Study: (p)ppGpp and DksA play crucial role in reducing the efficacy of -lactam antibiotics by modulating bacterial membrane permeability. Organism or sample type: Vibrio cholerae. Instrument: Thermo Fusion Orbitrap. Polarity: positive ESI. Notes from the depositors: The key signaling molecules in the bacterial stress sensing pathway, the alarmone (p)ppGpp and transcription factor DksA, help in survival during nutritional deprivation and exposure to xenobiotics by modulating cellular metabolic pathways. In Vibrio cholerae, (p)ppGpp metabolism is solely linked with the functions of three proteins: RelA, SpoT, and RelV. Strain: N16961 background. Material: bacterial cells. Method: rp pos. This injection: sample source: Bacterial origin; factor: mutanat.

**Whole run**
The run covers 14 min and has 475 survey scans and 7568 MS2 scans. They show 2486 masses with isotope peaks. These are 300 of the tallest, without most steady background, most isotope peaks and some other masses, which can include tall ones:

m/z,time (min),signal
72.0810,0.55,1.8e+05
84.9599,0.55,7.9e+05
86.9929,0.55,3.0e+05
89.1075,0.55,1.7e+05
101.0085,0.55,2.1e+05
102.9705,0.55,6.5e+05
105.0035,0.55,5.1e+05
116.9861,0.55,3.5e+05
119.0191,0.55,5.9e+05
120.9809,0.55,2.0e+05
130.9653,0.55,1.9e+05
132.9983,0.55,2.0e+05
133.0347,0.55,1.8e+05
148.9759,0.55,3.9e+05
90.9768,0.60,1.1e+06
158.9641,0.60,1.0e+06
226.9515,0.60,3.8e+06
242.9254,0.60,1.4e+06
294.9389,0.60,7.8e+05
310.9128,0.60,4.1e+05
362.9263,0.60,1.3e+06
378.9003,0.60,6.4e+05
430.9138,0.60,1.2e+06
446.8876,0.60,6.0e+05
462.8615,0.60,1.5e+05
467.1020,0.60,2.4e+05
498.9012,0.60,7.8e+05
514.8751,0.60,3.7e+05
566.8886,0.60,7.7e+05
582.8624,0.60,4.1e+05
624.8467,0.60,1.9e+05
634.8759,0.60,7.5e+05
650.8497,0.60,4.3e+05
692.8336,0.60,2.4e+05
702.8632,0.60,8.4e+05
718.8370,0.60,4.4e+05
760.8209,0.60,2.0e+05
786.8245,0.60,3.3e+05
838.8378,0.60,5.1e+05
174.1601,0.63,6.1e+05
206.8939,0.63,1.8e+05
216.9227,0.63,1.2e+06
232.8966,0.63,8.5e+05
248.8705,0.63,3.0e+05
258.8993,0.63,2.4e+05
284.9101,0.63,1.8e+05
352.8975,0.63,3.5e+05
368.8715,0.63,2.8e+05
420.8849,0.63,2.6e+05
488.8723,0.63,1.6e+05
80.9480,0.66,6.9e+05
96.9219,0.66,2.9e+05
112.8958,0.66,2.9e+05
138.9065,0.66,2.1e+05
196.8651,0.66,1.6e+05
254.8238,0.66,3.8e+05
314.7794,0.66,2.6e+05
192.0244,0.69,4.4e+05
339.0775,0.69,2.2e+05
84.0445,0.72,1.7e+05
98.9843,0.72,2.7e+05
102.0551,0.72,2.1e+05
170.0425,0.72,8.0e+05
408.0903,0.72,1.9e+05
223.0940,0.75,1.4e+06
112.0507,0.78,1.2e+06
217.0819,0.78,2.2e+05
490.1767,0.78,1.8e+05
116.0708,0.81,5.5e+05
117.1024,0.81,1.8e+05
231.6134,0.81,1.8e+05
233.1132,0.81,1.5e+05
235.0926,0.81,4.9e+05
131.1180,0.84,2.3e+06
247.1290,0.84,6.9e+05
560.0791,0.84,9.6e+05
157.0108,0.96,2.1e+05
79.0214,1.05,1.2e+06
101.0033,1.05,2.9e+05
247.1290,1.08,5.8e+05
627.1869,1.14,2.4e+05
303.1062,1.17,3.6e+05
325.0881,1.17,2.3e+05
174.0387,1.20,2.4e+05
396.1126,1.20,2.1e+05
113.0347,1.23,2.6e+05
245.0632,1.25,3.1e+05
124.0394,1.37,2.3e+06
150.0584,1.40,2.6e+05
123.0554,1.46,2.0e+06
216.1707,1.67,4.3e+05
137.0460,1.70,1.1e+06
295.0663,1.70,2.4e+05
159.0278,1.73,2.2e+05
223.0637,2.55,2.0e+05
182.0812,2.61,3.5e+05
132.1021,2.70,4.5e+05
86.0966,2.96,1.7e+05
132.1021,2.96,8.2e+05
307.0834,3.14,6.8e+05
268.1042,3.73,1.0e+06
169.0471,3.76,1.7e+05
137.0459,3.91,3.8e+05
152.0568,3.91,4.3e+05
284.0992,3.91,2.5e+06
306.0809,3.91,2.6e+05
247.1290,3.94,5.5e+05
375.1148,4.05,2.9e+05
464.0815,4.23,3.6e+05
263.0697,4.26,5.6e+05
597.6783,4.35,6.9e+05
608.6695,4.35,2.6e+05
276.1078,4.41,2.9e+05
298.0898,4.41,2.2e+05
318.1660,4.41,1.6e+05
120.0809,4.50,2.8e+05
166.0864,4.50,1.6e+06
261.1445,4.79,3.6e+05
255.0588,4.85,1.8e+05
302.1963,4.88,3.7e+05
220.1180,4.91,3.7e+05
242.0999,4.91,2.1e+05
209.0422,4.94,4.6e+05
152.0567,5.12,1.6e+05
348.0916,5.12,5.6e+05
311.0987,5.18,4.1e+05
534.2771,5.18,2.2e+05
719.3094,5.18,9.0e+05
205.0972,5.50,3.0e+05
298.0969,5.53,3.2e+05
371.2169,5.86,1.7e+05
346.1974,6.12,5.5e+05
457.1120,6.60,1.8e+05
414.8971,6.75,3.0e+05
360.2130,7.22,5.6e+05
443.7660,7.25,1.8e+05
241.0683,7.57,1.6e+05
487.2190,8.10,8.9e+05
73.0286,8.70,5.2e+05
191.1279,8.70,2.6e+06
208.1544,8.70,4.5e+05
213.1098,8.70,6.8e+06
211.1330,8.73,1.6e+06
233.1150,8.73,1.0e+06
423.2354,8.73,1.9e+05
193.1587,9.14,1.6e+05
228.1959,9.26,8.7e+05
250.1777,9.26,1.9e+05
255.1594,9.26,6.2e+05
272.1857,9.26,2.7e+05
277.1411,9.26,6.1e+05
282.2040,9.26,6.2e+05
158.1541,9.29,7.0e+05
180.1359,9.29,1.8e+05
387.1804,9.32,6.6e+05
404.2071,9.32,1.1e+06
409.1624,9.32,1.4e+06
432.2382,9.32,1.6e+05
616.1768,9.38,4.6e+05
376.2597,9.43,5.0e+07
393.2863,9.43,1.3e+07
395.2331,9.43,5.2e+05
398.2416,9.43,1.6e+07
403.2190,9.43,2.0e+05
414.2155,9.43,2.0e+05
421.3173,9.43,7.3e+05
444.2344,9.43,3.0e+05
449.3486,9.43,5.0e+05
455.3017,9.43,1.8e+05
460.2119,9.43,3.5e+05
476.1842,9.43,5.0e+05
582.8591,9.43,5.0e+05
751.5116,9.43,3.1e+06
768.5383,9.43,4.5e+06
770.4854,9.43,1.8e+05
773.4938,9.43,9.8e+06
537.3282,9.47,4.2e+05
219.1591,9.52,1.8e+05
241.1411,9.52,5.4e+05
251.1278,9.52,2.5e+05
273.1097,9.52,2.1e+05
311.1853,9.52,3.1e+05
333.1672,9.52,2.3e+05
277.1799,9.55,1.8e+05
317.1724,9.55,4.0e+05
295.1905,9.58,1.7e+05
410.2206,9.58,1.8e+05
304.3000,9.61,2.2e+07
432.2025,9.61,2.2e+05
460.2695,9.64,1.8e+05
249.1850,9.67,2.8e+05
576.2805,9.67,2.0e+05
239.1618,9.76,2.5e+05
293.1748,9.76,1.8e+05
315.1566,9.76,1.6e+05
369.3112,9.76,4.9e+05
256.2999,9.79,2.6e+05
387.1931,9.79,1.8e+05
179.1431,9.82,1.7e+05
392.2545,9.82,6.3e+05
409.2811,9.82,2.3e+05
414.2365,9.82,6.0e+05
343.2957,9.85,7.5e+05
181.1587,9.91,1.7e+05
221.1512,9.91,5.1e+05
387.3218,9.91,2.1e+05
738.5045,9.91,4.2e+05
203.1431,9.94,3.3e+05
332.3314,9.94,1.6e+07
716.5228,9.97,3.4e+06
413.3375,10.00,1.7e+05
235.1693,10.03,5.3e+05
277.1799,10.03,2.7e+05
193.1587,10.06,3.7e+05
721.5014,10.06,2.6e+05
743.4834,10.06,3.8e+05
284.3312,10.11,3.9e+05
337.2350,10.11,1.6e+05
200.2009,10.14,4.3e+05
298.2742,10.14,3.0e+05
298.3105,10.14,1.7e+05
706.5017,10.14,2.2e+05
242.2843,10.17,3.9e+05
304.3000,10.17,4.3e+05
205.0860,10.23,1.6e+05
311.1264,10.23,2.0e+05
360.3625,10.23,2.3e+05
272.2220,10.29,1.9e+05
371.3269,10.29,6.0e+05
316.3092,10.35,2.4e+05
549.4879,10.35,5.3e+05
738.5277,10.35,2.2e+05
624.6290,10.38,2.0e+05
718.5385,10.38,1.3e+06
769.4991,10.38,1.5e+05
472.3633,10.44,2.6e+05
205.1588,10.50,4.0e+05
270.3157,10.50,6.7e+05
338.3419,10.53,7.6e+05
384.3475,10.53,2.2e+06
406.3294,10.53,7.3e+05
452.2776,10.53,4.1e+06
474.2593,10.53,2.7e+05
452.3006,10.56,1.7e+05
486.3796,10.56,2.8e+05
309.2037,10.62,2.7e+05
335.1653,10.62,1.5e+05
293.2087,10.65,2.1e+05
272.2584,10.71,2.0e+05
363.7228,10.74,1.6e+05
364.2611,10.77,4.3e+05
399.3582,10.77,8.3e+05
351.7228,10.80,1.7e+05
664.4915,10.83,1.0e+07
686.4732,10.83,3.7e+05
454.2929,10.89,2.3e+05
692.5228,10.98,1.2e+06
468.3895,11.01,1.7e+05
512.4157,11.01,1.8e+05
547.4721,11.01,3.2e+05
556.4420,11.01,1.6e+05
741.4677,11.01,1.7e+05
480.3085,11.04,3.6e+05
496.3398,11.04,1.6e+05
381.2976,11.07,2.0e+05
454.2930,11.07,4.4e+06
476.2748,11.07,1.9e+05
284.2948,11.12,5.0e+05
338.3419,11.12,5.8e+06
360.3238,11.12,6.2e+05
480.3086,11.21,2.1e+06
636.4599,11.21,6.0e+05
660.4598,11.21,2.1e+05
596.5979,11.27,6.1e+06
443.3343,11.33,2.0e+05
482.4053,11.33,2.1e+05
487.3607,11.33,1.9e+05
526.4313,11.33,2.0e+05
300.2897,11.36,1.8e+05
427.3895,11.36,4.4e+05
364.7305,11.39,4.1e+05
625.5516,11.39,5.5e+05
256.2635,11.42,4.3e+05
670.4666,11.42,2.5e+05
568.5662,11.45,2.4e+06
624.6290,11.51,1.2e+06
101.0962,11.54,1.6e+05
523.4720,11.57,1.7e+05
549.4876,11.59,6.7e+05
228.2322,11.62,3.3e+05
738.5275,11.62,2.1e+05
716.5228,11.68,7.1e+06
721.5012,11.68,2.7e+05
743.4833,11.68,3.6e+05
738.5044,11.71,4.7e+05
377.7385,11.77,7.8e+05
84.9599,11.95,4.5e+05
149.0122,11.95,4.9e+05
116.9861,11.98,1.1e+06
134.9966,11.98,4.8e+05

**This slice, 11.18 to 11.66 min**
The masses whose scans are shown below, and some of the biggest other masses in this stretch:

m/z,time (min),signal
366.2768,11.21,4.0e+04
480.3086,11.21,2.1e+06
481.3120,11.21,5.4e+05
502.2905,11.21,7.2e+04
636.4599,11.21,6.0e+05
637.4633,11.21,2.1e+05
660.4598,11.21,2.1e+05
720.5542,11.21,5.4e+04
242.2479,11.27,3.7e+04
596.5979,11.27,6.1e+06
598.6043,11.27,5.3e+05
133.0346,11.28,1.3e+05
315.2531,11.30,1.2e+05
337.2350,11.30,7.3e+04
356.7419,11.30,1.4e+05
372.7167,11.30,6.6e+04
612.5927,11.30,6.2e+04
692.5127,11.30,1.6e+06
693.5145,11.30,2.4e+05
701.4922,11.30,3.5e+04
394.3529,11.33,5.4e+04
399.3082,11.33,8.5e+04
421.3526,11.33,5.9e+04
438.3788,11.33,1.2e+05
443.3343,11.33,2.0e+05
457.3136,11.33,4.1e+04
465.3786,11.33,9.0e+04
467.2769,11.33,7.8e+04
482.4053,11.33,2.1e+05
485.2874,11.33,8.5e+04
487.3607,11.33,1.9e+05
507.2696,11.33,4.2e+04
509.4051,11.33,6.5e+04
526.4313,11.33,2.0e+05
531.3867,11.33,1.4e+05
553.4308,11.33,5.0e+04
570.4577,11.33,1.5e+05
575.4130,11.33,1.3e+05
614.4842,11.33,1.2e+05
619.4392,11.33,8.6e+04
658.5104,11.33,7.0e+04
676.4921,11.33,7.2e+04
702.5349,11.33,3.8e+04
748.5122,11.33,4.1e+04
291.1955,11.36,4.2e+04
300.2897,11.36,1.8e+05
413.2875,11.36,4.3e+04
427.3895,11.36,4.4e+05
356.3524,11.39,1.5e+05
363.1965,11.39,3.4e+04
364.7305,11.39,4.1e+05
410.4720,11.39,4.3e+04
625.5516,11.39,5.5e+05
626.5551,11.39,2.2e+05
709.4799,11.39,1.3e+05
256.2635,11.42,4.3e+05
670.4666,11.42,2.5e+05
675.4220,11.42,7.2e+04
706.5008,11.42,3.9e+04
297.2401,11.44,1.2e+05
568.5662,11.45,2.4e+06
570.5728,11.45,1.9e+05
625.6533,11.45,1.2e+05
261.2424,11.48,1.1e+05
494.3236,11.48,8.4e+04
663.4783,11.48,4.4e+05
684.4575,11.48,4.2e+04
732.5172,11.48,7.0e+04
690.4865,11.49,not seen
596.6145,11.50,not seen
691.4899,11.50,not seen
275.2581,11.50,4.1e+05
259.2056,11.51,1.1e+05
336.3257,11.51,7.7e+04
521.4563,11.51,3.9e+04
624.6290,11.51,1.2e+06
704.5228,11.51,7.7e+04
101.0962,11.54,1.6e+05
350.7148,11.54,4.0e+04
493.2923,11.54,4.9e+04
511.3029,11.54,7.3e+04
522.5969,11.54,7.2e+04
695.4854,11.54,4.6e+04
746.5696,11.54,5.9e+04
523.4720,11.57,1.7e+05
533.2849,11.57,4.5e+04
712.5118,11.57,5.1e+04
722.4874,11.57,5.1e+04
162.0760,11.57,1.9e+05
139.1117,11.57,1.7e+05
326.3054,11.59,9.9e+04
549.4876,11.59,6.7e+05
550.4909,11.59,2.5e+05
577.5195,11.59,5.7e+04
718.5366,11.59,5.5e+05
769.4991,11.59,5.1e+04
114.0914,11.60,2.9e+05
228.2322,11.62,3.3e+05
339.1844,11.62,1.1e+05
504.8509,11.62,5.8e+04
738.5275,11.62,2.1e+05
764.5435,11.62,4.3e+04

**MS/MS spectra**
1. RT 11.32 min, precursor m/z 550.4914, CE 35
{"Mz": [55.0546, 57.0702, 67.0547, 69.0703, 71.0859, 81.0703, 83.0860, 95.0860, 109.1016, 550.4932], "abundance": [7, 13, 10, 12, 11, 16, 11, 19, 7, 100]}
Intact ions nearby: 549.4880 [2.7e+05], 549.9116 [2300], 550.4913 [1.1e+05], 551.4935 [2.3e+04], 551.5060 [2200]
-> Ion formula probably C35H65O4+.

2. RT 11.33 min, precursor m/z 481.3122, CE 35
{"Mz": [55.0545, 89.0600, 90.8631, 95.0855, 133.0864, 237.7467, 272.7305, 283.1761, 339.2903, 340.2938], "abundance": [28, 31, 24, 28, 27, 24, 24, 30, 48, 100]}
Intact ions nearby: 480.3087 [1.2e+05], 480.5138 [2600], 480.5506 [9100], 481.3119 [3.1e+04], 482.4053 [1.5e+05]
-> Composition C23H47NO7P+; not identified further. The selected precursor is its M+1 isotope peak.

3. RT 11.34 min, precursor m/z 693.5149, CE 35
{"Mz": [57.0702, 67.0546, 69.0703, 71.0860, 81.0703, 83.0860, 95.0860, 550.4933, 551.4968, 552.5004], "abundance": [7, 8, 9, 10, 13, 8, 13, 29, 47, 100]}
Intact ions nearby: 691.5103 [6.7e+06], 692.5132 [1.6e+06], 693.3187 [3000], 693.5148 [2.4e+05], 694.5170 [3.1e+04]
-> By mass alone: 95.0860 C7H11+, 83.0860 C6H11+, 81.0703 C6H9+, 71.0860 C5H11+, 69.0703 C5H9+, 67.0546 C5H7+, 57.0702 C4H9+. No formula scored well. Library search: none.

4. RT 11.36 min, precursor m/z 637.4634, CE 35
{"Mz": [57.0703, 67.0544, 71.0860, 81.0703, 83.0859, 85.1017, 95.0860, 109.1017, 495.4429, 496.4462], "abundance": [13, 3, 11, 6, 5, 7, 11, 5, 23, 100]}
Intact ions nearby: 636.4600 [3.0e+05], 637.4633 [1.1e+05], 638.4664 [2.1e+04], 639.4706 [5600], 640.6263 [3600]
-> Composition C33H67NO8P+; not identified further. The selected precursor is its M+1 isotope peak.

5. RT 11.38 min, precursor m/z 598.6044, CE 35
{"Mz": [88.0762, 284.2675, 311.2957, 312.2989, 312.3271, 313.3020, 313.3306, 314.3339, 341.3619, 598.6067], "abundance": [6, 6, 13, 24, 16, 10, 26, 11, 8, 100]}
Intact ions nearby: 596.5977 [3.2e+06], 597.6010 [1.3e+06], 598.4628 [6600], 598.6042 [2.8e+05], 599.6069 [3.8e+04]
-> Ion formula probably C38H78NO3+. The selected precursor is its M+2 isotope peak.

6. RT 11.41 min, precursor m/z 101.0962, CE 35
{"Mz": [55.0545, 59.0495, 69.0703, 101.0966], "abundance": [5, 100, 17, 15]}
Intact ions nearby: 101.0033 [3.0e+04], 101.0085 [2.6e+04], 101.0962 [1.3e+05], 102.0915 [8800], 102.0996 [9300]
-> C6H13O+; most likely C6H12O as [M+H]+. No structure assigned. Confidence 0.86. Likely class: Organooxygen compounds.
Peak assignments: 55.0545 C4H7+ | 59.0495 C3H7O+ | 69.0703 C5H9+ | 101.0966 C6H13O+ (precursor)

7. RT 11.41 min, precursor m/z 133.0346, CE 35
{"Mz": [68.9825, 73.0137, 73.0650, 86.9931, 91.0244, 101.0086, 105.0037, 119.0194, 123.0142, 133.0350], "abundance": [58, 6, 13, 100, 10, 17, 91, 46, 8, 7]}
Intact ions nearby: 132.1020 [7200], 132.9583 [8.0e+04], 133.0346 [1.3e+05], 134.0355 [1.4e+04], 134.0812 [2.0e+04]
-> Probably not a sample metabolite as such: magnesium adduct ion, MgC3H9O4+. Confidence 0.97.

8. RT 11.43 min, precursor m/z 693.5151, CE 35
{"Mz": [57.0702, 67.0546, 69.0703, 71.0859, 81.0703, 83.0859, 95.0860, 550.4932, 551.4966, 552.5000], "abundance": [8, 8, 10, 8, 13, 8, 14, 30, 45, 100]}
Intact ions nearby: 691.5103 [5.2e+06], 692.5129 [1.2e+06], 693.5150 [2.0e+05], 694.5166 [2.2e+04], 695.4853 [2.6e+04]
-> Ion formula probably C36H74N2O8P+. Another ion of the same compound would help confirm this. Confidence 0.64.
Peak assignments: 57.0702 C4H9+ | 67.0546 C5H7+ | 69.0703 C5H9+ | 71.0859 C5H11+ | 81.0703 C6H9+ | 83.0859 C6H11+ | 95.0860 C7H11+ | 552.5000 C34H66NO4+

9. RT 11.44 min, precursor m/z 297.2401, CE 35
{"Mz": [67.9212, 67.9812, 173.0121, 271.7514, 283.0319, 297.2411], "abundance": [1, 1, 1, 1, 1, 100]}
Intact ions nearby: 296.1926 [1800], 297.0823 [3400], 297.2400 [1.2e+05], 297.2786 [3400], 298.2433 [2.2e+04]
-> Composition C16H34NaO3+; not identified further. Another ion of the same compound would help confirm this.

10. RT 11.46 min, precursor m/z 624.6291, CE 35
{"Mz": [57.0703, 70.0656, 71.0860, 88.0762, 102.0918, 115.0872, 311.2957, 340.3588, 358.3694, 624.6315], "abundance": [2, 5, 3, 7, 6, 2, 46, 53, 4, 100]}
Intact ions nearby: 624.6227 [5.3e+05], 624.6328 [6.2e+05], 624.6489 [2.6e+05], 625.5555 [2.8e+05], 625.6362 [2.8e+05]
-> [M+H]+ of C40H81NO3; a weak lead is 2-[2-hydroxyethyl(octadecyl)amino]ethyl octadecanoate, CCCCCCCCCCCCCCCCCCN(CCO)CCOC(=O)CCCCCCCCCCCCCCCCC or something close to it. Confidence 0.69. Likely class: Fatty Acyls. The spectrum may be mixed.
Peak assignments: 70.0656 C4H8N+ | 71.0860 C5H11+ | 88.0762 C4H10NO+ | 102.0918 C5H12NO+ | 311.2957 C20H39O2+ | 340.3588 C22H46NO+ | 358.3694 C22H48NO2+ | 624.6315 C40H82NO3+ (precursor)

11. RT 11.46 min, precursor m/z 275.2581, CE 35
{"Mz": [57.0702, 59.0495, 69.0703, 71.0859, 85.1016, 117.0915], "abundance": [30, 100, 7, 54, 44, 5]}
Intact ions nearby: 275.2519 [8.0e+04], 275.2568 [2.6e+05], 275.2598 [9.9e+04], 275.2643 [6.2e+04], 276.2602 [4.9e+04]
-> C16H35O3+; most likely C16H34O3 as [M+H]+. No structure assigned. Confidence 0.98.
Candidates for C16H34O3 [M+H]+, with the chance of each: 1-(1-decoxypropan-2-yloxy)propan-2-ol, CCCCCCCCCCOCC(C)OCC(C)O: 11% | CC(C)CCCC(C)CCOCC(C)OCC(C)O (in silico): 8% | none of these: 81%
Peak assignments: 57.0702 C4H9+ | 59.0495 C3H7O+ | 69.0703 C5H9+ | 71.0859 C5H11+ | 85.1016 C6H13+ | 117.0915 C6H13O2+

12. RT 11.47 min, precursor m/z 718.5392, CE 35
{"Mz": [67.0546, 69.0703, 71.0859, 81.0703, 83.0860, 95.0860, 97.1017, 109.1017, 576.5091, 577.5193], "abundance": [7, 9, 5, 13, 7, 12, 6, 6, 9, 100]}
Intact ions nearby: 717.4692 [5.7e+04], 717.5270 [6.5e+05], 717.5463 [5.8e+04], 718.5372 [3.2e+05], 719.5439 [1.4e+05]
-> Composition C39H77NO8P+; not identified further. The spectrum may be mixed.

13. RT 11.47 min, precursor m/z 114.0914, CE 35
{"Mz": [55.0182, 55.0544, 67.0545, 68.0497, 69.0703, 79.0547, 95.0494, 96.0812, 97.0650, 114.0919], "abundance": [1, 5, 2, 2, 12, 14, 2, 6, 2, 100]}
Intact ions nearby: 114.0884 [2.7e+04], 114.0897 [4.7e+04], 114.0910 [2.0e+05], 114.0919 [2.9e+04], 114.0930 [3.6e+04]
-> Composition C6H12NO+; not identified further. Confidence 1.00.
Peak assignments: 55.0182 C3H3O+ | 55.0544 C4H7+ | 67.0545 C5H7+ | 68.0497 C4H6N+ | 69.0703 C5H9+ | 79.0547 C6H7+ | 96.0812 C6H10N+ | 97.0650 C6H9O+ | 114.0919 C6H12NO+ (precursor)

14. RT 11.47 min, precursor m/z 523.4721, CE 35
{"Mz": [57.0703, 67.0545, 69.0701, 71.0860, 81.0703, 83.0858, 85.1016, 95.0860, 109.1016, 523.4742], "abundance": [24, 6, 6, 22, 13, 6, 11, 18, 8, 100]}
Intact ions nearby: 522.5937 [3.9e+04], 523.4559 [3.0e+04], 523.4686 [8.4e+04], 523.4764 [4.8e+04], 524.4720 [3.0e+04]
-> C33H63O4+; most likely C33H64O5 as [M+H-H2O]+. No structure assigned. Confidence 0.94. Likely class: Glycerolipids.
Peak assignments: 57.0703 C4H9+ | 67.0545 C5H7+ | 69.0701 C5H9+ | 71.0860 C5H11+ | 81.0703 C6H9+ | 83.0858 C6H11+ | 85.1016 C6H13+ | 95.0860 C7H11+ | 109.1016 C8H13+ | 523.4742 C33H63O4+ (precursor)

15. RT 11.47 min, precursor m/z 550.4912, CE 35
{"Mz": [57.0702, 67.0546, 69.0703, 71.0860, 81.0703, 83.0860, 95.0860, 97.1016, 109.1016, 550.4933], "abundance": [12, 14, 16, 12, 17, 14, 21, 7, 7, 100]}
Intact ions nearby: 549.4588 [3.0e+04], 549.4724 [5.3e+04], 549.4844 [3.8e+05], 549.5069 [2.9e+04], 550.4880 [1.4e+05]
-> Ion formula probably C35H65O4+. The spectrum may be mixed.

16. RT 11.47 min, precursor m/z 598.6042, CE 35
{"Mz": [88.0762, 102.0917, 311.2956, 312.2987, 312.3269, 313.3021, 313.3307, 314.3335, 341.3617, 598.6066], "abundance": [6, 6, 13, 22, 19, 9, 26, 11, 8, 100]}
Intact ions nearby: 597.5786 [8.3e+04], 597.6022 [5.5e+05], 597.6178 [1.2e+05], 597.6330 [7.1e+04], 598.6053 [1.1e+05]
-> Ion formula probably C38H78NO3+. The selected precursor is its M+2 isotope peak. The spectrum may be mixed.

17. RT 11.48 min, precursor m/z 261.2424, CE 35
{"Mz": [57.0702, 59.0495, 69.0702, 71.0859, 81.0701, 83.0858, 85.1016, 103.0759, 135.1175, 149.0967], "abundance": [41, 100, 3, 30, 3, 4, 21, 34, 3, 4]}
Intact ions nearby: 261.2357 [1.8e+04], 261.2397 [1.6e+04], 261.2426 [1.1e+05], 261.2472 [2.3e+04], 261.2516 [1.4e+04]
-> C15H33O3+; most likely C15H32O3 as [M+H]+. No structure assigned. Confidence 0.95. Likely class: Organooxygen compounds.
Candidates for C15H32O3 [M+H]+, with the chance of each: 1-[2-(2-methoxyethoxy)ethoxy]decane, CCCCCCCCCCOCCOCCOC: 45% | none of these: 55%
Peak assignments: 57.0702 C4H9+ | 59.0495 C3H7O+ | 71.0859 C5H11+ | 85.1016 C6H13+ | 103.0759 C5H11O2+

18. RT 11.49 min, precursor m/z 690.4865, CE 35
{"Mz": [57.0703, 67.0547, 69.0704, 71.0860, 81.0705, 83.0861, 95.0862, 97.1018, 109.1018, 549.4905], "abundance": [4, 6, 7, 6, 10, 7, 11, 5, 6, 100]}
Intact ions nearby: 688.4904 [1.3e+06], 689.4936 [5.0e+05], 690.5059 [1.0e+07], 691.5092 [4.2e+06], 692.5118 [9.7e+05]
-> Ranked ion formulas (unconfirmed): C40H69NO6P+ 0.65. Under C40H69NO6P+: fragments: 109.1018 C8H13+, 97.1018 C7H13+, 95.0862 C7H11+, 83.0861 C6H11+, 81.0705 C6H9+, 71.0860 C5H11+, 69.0704 C5H9+, 67.0547 C5H7+, 57.0703 C4H9+. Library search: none.

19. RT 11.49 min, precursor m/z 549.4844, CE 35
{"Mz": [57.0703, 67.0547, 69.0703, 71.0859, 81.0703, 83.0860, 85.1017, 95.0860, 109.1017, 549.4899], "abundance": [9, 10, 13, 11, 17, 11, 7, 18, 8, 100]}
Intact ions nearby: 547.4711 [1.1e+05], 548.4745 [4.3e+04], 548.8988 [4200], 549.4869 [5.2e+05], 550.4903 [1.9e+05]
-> By mass alone: 109.1017 C8H13+, 95.0860 C7H11+, 85.1017 C6H13+, 83.0860 C6H11+, 81.0703 C6H9+, 71.0859 C5H11+, 69.0703 C5H9+, 67.0547 C5H7+, 57.0703 C4H9+. Ranked ion formulas (unconfirmed): C30H65N2O6+ 0.33. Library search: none.

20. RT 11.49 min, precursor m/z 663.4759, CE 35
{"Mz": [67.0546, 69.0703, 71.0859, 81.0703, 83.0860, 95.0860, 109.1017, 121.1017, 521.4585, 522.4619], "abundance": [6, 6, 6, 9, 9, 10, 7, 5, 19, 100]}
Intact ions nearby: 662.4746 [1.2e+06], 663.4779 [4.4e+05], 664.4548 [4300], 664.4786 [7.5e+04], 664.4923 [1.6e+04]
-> By mass alone: 121.1017 C9H13+, 109.1017 C8H13+, 95.0860 C7H11+, 83.0860 C6H11+, 81.0703 C6H9+, 71.0859 C5H11+, 69.0703 C5H9+, 67.0546 C5H7+. No formula scored well. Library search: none.

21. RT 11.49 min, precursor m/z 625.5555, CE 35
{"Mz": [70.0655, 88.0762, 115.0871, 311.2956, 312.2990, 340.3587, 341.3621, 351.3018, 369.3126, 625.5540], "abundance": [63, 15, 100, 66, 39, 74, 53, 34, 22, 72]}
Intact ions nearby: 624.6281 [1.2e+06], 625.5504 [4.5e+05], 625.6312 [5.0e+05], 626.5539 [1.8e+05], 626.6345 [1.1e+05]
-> By mass alone: 115.0871 C5H11N2O+, 88.0762 C4H10NO+, 70.0655 C4H8N+. Often a marker: 70.0655 (proline immonium); isomers are possible. No formula scored well. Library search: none. The spectrum may be mixed.

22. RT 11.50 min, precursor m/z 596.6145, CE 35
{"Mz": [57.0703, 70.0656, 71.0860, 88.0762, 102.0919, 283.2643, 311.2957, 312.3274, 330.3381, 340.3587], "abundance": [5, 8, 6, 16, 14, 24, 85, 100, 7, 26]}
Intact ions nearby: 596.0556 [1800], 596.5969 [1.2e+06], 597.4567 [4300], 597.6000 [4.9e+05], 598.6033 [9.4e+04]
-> By mass alone: 102.0919 C5H12NO+, 88.0762 C4H10NO+, 71.0860 C5H11+, 70.0656 C4H8N+, 57.0703 C4H9+. No formula scored well. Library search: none.

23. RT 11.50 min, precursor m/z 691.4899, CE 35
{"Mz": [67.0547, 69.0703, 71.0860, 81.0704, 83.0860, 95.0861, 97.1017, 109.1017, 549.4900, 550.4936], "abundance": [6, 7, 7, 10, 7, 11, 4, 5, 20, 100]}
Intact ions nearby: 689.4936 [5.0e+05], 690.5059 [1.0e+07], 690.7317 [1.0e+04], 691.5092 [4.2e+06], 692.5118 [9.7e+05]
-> By mass alone: 109.1017 C8H13+, 95.0861 C7H11+, 83.0860 C6H11+, 81.0704 C6H9+, 71.0860 C5H11+, 69.0703 C5H9+, 67.0547 C5H7+. No formula scored well. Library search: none.

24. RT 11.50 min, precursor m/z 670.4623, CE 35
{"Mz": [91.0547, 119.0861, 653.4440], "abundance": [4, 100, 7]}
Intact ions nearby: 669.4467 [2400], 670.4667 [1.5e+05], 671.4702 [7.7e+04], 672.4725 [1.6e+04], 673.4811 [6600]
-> By mass alone: 119.0861 C9H11+. Ranked ion formulas (unconfirmed): C35H64N3O9+ 0.36. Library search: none.

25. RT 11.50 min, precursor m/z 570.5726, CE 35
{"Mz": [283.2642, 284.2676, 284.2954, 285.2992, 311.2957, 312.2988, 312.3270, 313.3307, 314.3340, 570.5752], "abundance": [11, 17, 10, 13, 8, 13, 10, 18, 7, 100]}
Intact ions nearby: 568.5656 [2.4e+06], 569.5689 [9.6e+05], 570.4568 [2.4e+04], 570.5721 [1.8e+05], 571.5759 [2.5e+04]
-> No formula scored well. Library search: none.

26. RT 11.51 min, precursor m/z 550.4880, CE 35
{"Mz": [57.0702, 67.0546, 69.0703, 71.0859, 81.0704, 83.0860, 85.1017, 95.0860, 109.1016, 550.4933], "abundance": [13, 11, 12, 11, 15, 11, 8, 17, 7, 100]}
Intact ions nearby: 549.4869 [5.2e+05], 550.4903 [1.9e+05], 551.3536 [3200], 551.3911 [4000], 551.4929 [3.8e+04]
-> By mass alone: 109.1016 C8H13+, 95.0860 C7H11+, 85.1017 C6H13+, 83.0860 C6H11+, 81.0704 C6H9+, 71.0859 C5H11+, 69.0703 C5H9+, 67.0546 C5H7+, 57.0702 C4H9+. No formula scored well. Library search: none.

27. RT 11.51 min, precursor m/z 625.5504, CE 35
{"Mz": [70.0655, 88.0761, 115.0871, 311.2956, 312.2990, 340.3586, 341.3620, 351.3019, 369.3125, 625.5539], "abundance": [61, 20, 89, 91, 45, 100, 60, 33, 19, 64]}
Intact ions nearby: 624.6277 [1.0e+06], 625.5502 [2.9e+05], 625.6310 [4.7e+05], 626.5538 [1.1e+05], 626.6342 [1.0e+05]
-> C37H73N2O5+; most likely C37H72N2O5 as [M+H]+. No structure assigned. Confidence 1.00.
Candidates for C37H72N2O5 [M+H]+, with the chance of each: CCCCCCCCCCCCCCCC(=O)OC(CCCCCCCCCCCCC)CC(=O)NC(CCCN)C(=O)O: 48% | CCCCCCCCCCCCCCCC(=O)OC(CCCCCCCC)CCCCCCC(=O)NC(CCCN)C(=O)O: 10% | none of these: 42%
Peak assignments: 70.0655 C4H8N+ | 88.0761 C4H10NO+ | 115.0871 C5H11N2O+ | 311.2956 C20H39O2+ | 340.3586 C22H46NO+ | 351.3019 C21H39N2O2+ | 369.3125 C21H41N2O3+ | 625.5539 C37H73N2O5+ (precursor)

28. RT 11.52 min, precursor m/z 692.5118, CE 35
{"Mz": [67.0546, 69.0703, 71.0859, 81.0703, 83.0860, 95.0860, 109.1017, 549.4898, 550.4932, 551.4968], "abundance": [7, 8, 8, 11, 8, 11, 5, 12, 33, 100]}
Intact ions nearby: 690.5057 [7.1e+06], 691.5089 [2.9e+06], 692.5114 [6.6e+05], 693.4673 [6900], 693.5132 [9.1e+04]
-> By mass alone: 109.1017 C8H13+, 95.0860 C7H11+, 83.0860 C6H11+, 81.0703 C6H9+, 71.0859 C5H11+, 69.0703 C5H9+, 67.0546 C5H7+. No formula scored well. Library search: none.

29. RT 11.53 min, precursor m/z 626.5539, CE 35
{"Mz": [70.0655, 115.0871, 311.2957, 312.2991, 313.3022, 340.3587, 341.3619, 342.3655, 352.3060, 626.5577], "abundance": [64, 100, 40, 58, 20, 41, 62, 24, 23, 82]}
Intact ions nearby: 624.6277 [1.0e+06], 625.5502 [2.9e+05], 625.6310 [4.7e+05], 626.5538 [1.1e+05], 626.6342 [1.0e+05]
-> [M+H]+ of C37H72N2O5; a weak lead is CCCCCCCCCCCCCCCC(=O)OC(CCCCCCCCCCCCC)CC(=O)NC(CCCN)C(=O)O or something close to it. Confidence 0.51. Likely class: Carboxylic acids and derivatives. The selected precursor is its M+1 isotope peak.

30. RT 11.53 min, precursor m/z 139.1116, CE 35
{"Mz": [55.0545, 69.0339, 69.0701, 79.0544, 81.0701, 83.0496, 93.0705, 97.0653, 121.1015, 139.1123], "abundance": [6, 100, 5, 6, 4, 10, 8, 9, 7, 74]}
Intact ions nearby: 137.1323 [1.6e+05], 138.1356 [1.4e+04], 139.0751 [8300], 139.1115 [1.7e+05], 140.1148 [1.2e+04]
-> C9H14O, seen as [M+H]+. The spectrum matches Isophorone, CC1=CC(=O)CC(C)(C)C1 (MSI level 2). Compound class: Organic oxygen compounds > Organooxygen compounds.
Peak assignments: 69.0339 C4H5O+ | 79.0544 C6H7+ | 81.0701 C6H9+ | 83.0496 C5H7O+ | 93.0705 C7H9+ | 97.0653 C6H9O+ | 121.1015 C9H13+ | 139.1123 C9H15O+ (precursor)

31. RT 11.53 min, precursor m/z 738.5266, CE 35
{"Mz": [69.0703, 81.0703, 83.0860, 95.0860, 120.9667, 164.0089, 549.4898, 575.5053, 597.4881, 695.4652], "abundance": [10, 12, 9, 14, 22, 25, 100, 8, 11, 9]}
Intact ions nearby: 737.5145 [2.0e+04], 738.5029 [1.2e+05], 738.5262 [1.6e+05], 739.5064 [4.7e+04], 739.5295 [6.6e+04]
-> [M+NH4]+ of PG 32:1, C38H73O10P (rule-based lipid annotation).
Peak assignments: 69.0703 C5H9+ | 81.0703 C6H9+ | 83.0860 C6H11+ | 95.0860 C7H11+ | 549.4898 C35H65O4+ | 575.5053 C37H67O4+ | 597.4881 C32H70O7P+

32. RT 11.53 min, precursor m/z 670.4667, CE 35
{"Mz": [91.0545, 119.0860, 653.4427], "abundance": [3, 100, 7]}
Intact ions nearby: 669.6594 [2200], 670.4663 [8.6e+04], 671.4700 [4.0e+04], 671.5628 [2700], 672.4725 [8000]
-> Ion formula probably C40H64NO7+. Confidence 0.77.
Peak assignments: 119.0860 C9H11+ | 653.4427 C40H61O7+

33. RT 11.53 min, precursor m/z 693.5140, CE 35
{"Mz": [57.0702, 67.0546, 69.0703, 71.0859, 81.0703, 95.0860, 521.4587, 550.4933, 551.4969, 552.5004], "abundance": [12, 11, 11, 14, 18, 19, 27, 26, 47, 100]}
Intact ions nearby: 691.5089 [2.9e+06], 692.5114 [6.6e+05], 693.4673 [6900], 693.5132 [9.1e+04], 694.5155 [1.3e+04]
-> By mass alone: 95.0860 C7H11+, 81.0703 C6H9+, 71.0859 C5H11+, 69.0703 C5H9+, 67.0546 C5H7+, 57.0702 C4H9+. No formula scored well. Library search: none.

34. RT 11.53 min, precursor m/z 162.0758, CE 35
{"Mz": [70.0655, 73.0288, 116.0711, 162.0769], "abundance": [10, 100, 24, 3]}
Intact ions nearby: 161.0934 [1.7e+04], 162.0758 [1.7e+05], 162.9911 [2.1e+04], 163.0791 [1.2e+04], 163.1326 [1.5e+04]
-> Composition C6H12NO4+; not identified further. Confidence 0.99.
Peak assignments: 70.0655 C4H8N+ | 73.0288 C3H5O2+ | 116.0711 C5H10NO2+ | 162.0769 C6H12NO4+ (precursor)

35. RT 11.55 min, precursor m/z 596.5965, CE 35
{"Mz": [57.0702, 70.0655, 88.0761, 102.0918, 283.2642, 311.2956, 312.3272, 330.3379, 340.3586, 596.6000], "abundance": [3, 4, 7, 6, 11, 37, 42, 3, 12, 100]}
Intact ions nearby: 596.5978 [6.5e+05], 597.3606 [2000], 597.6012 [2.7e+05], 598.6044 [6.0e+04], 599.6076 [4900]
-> Composition C38H78NO3+; not identified further. Confidence 1.00. Likely class: Fatty Acyls.
Peak assignments: 57.0702 C4H9+ | 283.2642 C18H35O2+ | 311.2956 C20H39O2+ | 312.3272 C20H42NO+ | 330.3379 C20H44NO2+ | 340.3586 C22H46NO+ | 596.6000 C38H78NO3+ (precursor)

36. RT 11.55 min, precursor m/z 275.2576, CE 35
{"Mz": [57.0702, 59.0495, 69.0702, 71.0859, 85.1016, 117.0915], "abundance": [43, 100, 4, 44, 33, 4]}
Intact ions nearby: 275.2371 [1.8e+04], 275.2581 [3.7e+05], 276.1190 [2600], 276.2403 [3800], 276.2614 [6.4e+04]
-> C16H35O3+; most likely C16H34O3 as [M+H]+. No structure assigned. Confidence 0.99.
Candidates for C16H34O3 [M+H]+, with the chance of each: 1-(1-decoxypropan-2-yloxy)propan-2-ol, CCCCCCCCCCOCC(C)OCC(C)O: 11% | CC(C)CCCC(C)CCOCC(C)OCC(C)O (in silico): 8% | none of these: 81%
Peak assignments: 57.0702 C4H9+ | 59.0495 C3H7O+ | 69.0702 C5H9+ | 71.0859 C5H11+ | 85.1016 C6H13+

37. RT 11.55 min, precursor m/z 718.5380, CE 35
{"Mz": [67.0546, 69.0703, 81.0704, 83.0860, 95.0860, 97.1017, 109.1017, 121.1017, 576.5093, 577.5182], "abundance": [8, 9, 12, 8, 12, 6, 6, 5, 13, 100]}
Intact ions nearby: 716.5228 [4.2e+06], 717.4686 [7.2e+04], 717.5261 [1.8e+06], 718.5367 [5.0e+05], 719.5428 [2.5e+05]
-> PE 34:1, C39H76NO8P, [M+H]+; phosphatidylethanolamine by its class-specific fragments.
Peak assignments: 67.0546 C5H7+ | 69.0703 C5H9+ | 81.0704 C6H9+ | 83.0860 C6H11+ | 95.0860 C7H11+ | 97.1017 C7H13+ | 109.1017 C8H13+ | 121.1017 C9H13+

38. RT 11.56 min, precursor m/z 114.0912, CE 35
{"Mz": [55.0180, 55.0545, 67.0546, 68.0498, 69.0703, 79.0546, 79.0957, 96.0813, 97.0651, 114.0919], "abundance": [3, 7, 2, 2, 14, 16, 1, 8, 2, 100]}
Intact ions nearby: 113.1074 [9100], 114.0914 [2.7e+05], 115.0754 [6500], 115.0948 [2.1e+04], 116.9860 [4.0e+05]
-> Composition C6H12NO+; not identified further. Confidence 1.00.
Peak assignments: 55.0180 C3H3O+ | 55.0545 C4H7+ | 67.0546 C5H7+ | 68.0498 C4H6N+ | 69.0703 C5H9+ | 79.0546 C6H7+ | 96.0813 C6H10N+ | 97.0651 C6H9O+ | 114.0919 C6H12NO+ (precursor)

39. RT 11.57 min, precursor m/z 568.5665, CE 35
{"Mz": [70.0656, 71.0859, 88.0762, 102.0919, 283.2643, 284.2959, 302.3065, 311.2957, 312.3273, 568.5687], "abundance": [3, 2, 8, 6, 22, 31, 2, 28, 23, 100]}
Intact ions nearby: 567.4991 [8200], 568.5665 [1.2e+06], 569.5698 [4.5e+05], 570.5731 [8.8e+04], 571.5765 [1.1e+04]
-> Composition C36H74NO3+; not identified further. Confidence 0.99. Likely class: Fatty Acyls.
Peak assignments: 71.0859 C5H11+ | 283.2643 C18H35O2+ | 284.2959 C18H38NO+ | 302.3065 C18H40NO2+ | 311.2957 C20H39O2+ | 312.3273 C20H42NO+ | 568.5687 C36H74NO3+ (precursor)

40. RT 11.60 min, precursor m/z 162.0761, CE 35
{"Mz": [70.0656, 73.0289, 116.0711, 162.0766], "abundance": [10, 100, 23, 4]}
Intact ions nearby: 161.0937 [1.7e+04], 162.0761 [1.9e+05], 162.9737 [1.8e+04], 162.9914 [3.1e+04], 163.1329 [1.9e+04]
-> Composition C6H12NO4+; not identified further. Confidence 0.99.
Peak assignments: 70.0656 C4H8N+ | 73.0289 C3H5O2+ | 116.0711 C5H10NO2+ | 162.0766 C6H12NO4+ (precursor)

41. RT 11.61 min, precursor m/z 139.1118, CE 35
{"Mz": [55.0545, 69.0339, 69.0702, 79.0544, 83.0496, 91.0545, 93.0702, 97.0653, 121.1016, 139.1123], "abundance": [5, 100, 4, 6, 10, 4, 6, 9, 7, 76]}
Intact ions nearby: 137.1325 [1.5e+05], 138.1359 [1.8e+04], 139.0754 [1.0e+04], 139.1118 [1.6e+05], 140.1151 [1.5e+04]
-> [M+H]+ of Isophorone (C9H14O); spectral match. CC1=CC(=O)CC(C)(C)C1.
Peak assignments: 69.0339 C4H5O+ | 79.0544 C6H7+ | 83.0496 C5H7O+ | 91.0545 C7H7+ | 93.0702 C7H9+ | 97.0653 C6H9O+ | 121.1016 C9H13+ | 139.1123 C9H15O+ (precursor)

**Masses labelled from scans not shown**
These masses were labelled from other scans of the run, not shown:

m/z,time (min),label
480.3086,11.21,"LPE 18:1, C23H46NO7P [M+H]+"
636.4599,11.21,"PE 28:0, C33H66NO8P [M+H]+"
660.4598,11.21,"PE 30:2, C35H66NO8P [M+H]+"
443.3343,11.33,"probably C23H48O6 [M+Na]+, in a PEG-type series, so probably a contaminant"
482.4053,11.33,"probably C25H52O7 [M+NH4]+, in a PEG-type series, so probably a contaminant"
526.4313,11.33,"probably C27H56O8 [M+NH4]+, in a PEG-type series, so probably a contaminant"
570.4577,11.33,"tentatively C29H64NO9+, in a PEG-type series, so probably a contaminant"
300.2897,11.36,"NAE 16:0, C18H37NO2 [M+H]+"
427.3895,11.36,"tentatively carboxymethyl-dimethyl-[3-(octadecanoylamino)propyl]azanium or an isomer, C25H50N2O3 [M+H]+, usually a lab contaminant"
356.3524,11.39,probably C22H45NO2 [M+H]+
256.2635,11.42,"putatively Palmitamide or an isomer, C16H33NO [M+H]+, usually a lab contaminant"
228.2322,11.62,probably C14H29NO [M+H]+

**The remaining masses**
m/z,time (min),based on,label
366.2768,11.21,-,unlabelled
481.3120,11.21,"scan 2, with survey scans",probably an isotope peak of 480.3086
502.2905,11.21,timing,probably [M+Na]+ of the molecule that gives 480.3086 (LPE 18:1)
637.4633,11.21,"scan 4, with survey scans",probably an isotope peak of 636.4599
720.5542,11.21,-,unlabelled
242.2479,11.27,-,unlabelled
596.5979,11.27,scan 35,C38H78NO3+
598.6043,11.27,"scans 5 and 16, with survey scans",probably an isotope peak of 596.5979
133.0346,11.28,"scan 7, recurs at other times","probably a magnesium adduct ion (perhaps background, or a peak's tail)"
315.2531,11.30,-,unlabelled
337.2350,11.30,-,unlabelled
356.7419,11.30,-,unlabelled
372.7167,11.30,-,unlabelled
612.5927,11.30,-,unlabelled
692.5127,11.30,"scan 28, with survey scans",probably an isotope peak of 690.5068
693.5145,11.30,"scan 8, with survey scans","probably an isotope peak of 690.5068, and not the ion that its scan alone suggests"
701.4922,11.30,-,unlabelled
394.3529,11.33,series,"likely an ethoxylated polymer, in a series 44.026 Da apart in neutral mass"
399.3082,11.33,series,"likely an ethoxylated polymer, in a series 44.026 Da apart in neutral mass"
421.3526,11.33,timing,"probably [M+H]+ of the molecule that gives 443.3343 (C23H48O6), in a PEG-type series, so probably a contaminant"
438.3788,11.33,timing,"probably [M+NH4]+ of the molecule that gives 443.3343 (C23H48O6), in a PEG-type series, so probably a contaminant"
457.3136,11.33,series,"likely an ethoxylated polymer, in a series 44.026 Da apart in neutral mass"
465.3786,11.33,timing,"probably [M+H]+ of the molecule that gives 482.4053 (C25H52O7), in a PEG-type series, so probably a contaminant"
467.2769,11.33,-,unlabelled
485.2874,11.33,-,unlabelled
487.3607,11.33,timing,"probably [M+Na]+ of the molecule that gives 482.4053 (C25H52O7), in a PEG-type series, so probably a contaminant"
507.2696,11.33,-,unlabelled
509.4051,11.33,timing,"probably [M+H]+ of the molecule that gives 526.4313 (C27H56O8), in a PEG-type series, so probably a contaminant"
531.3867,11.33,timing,"probably [M+Na]+ of the molecule that gives 526.4313 (C27H56O8), in a PEG-type series, so probably a contaminant"
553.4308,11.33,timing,"probably [M+H]+ of the molecule that gives 570.4577 (tentatively C29H60O9), in a PEG-type series, so probably a contaminant"
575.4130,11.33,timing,"probably [M+Na]+ of the molecule that gives 570.4577 (tentatively C29H60O9), in a PEG-type series, so probably a contaminant"
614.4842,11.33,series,"likely an ethoxylated polymer, in a series 44.026 Da apart in neutral mass"
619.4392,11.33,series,"likely an ethoxylated polymer, in a series 44.026 Da apart in neutral mass"
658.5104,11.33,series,"likely an ethoxylated polymer, in a series 44.026 Da apart in neutral mass"
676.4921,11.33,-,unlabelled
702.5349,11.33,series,"likely an ethoxylated polymer, in a series 44.026 Da apart in neutral mass"
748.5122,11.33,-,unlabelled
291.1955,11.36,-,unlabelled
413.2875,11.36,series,"likely an ethoxylated polymer, in a series 44.026 Da apart in neutral mass"
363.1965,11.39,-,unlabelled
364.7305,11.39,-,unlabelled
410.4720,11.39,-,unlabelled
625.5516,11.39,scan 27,probably C37H72N2O5 [M+H]+
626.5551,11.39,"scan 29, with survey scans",probably an isotope peak of 625.5516
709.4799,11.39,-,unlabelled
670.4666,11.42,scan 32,tentatively C40H64NO7+
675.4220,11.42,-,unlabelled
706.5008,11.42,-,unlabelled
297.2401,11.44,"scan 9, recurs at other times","probably C16H34NaO3+ (perhaps background, or a peak's tail)"
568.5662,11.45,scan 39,C36H74NO3+
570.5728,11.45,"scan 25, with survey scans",probably an isotope peak of 568.5662
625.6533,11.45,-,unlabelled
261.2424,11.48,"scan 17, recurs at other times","probably C15H32O3 [M+H]+ (perhaps background, or a peak's tail)"
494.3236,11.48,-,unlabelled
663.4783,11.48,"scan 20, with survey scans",probably an isotope peak of 662.4749
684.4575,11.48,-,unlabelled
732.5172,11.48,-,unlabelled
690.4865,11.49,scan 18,unlabelled
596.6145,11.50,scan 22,unlabelled
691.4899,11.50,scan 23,unlabelled
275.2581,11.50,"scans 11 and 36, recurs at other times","probably C16H34O3 [M+H]+ (perhaps background, or a peak's tail)"
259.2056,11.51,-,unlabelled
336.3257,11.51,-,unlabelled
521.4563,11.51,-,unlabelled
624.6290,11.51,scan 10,"tentatively 2-[2-hydroxyethyl(octadecyl)amino]ethyl octadecanoate or an isomer, C40H81NO3 [M+H]+ (the spectrum may be mixed), usually a lab contaminant"
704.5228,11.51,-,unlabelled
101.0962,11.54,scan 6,probably C6H12O [M+H]+
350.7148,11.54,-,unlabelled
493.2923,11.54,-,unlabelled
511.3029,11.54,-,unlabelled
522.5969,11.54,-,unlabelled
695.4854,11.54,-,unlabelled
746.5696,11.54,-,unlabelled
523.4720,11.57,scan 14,probably C33H64O5 [M+H-H2O]+
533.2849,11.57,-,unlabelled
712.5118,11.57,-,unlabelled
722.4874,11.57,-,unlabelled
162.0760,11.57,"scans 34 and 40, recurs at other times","C6H12NO4+ (perhaps background, or a peak's tail)"
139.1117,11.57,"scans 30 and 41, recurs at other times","putatively Isophorone, C9H14O [M+H]+ (perhaps background, or a peak's tail)"
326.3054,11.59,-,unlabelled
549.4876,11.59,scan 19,unlabelled
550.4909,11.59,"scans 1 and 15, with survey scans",probably an isotope peak of 549.4876
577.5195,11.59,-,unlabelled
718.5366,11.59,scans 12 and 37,"PE 34:1, C39H76NO8P [M+H]+"
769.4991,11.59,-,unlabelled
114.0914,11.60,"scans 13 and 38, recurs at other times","C6H12NO+ (perhaps background, or a peak's tail)"
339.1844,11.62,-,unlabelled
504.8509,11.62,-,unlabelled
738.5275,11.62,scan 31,"PG 32:1 or its isomer BMP, C38H73O10P [M+NH4]+"
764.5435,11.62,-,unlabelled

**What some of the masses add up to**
- At 11.21 min, 2 masses probably come from one molecule, LPE 18:1 (C23H46NO7P): 480.3086 [M+H]+ and 502.2905 [M+Na]+.
- At 11.33 min, 3 masses probably come from one molecule, C25H52O7, in a PEG-type series, so probably a contaminant: 482.4053 [M+NH4]+, 465.3786 [M+H]+ and 487.3607 [M+Na]+.
- At 11.33 min, 3 masses probably come from one molecule, C23H48O6, in a PEG-type series, so probably a contaminant: 443.3343 [M+Na]+, 421.3526 [M+H]+ and 438.3788 [M+NH4]+.
- At 11.33 min, 3 masses probably come from one molecule, C27H56O8, in a PEG-type series, so probably a contaminant: 526.4313 [M+NH4]+, 509.4051 [M+H]+ and 531.3867 [M+Na]+.
- At 11.33 min, 3 masses probably come from one molecule, C29H60O9, in a PEG-type series, so probably a contaminant: 570.4577 [M+NH4]+, 553.4308 [M+H]+ and 575.4130 [M+Na]+.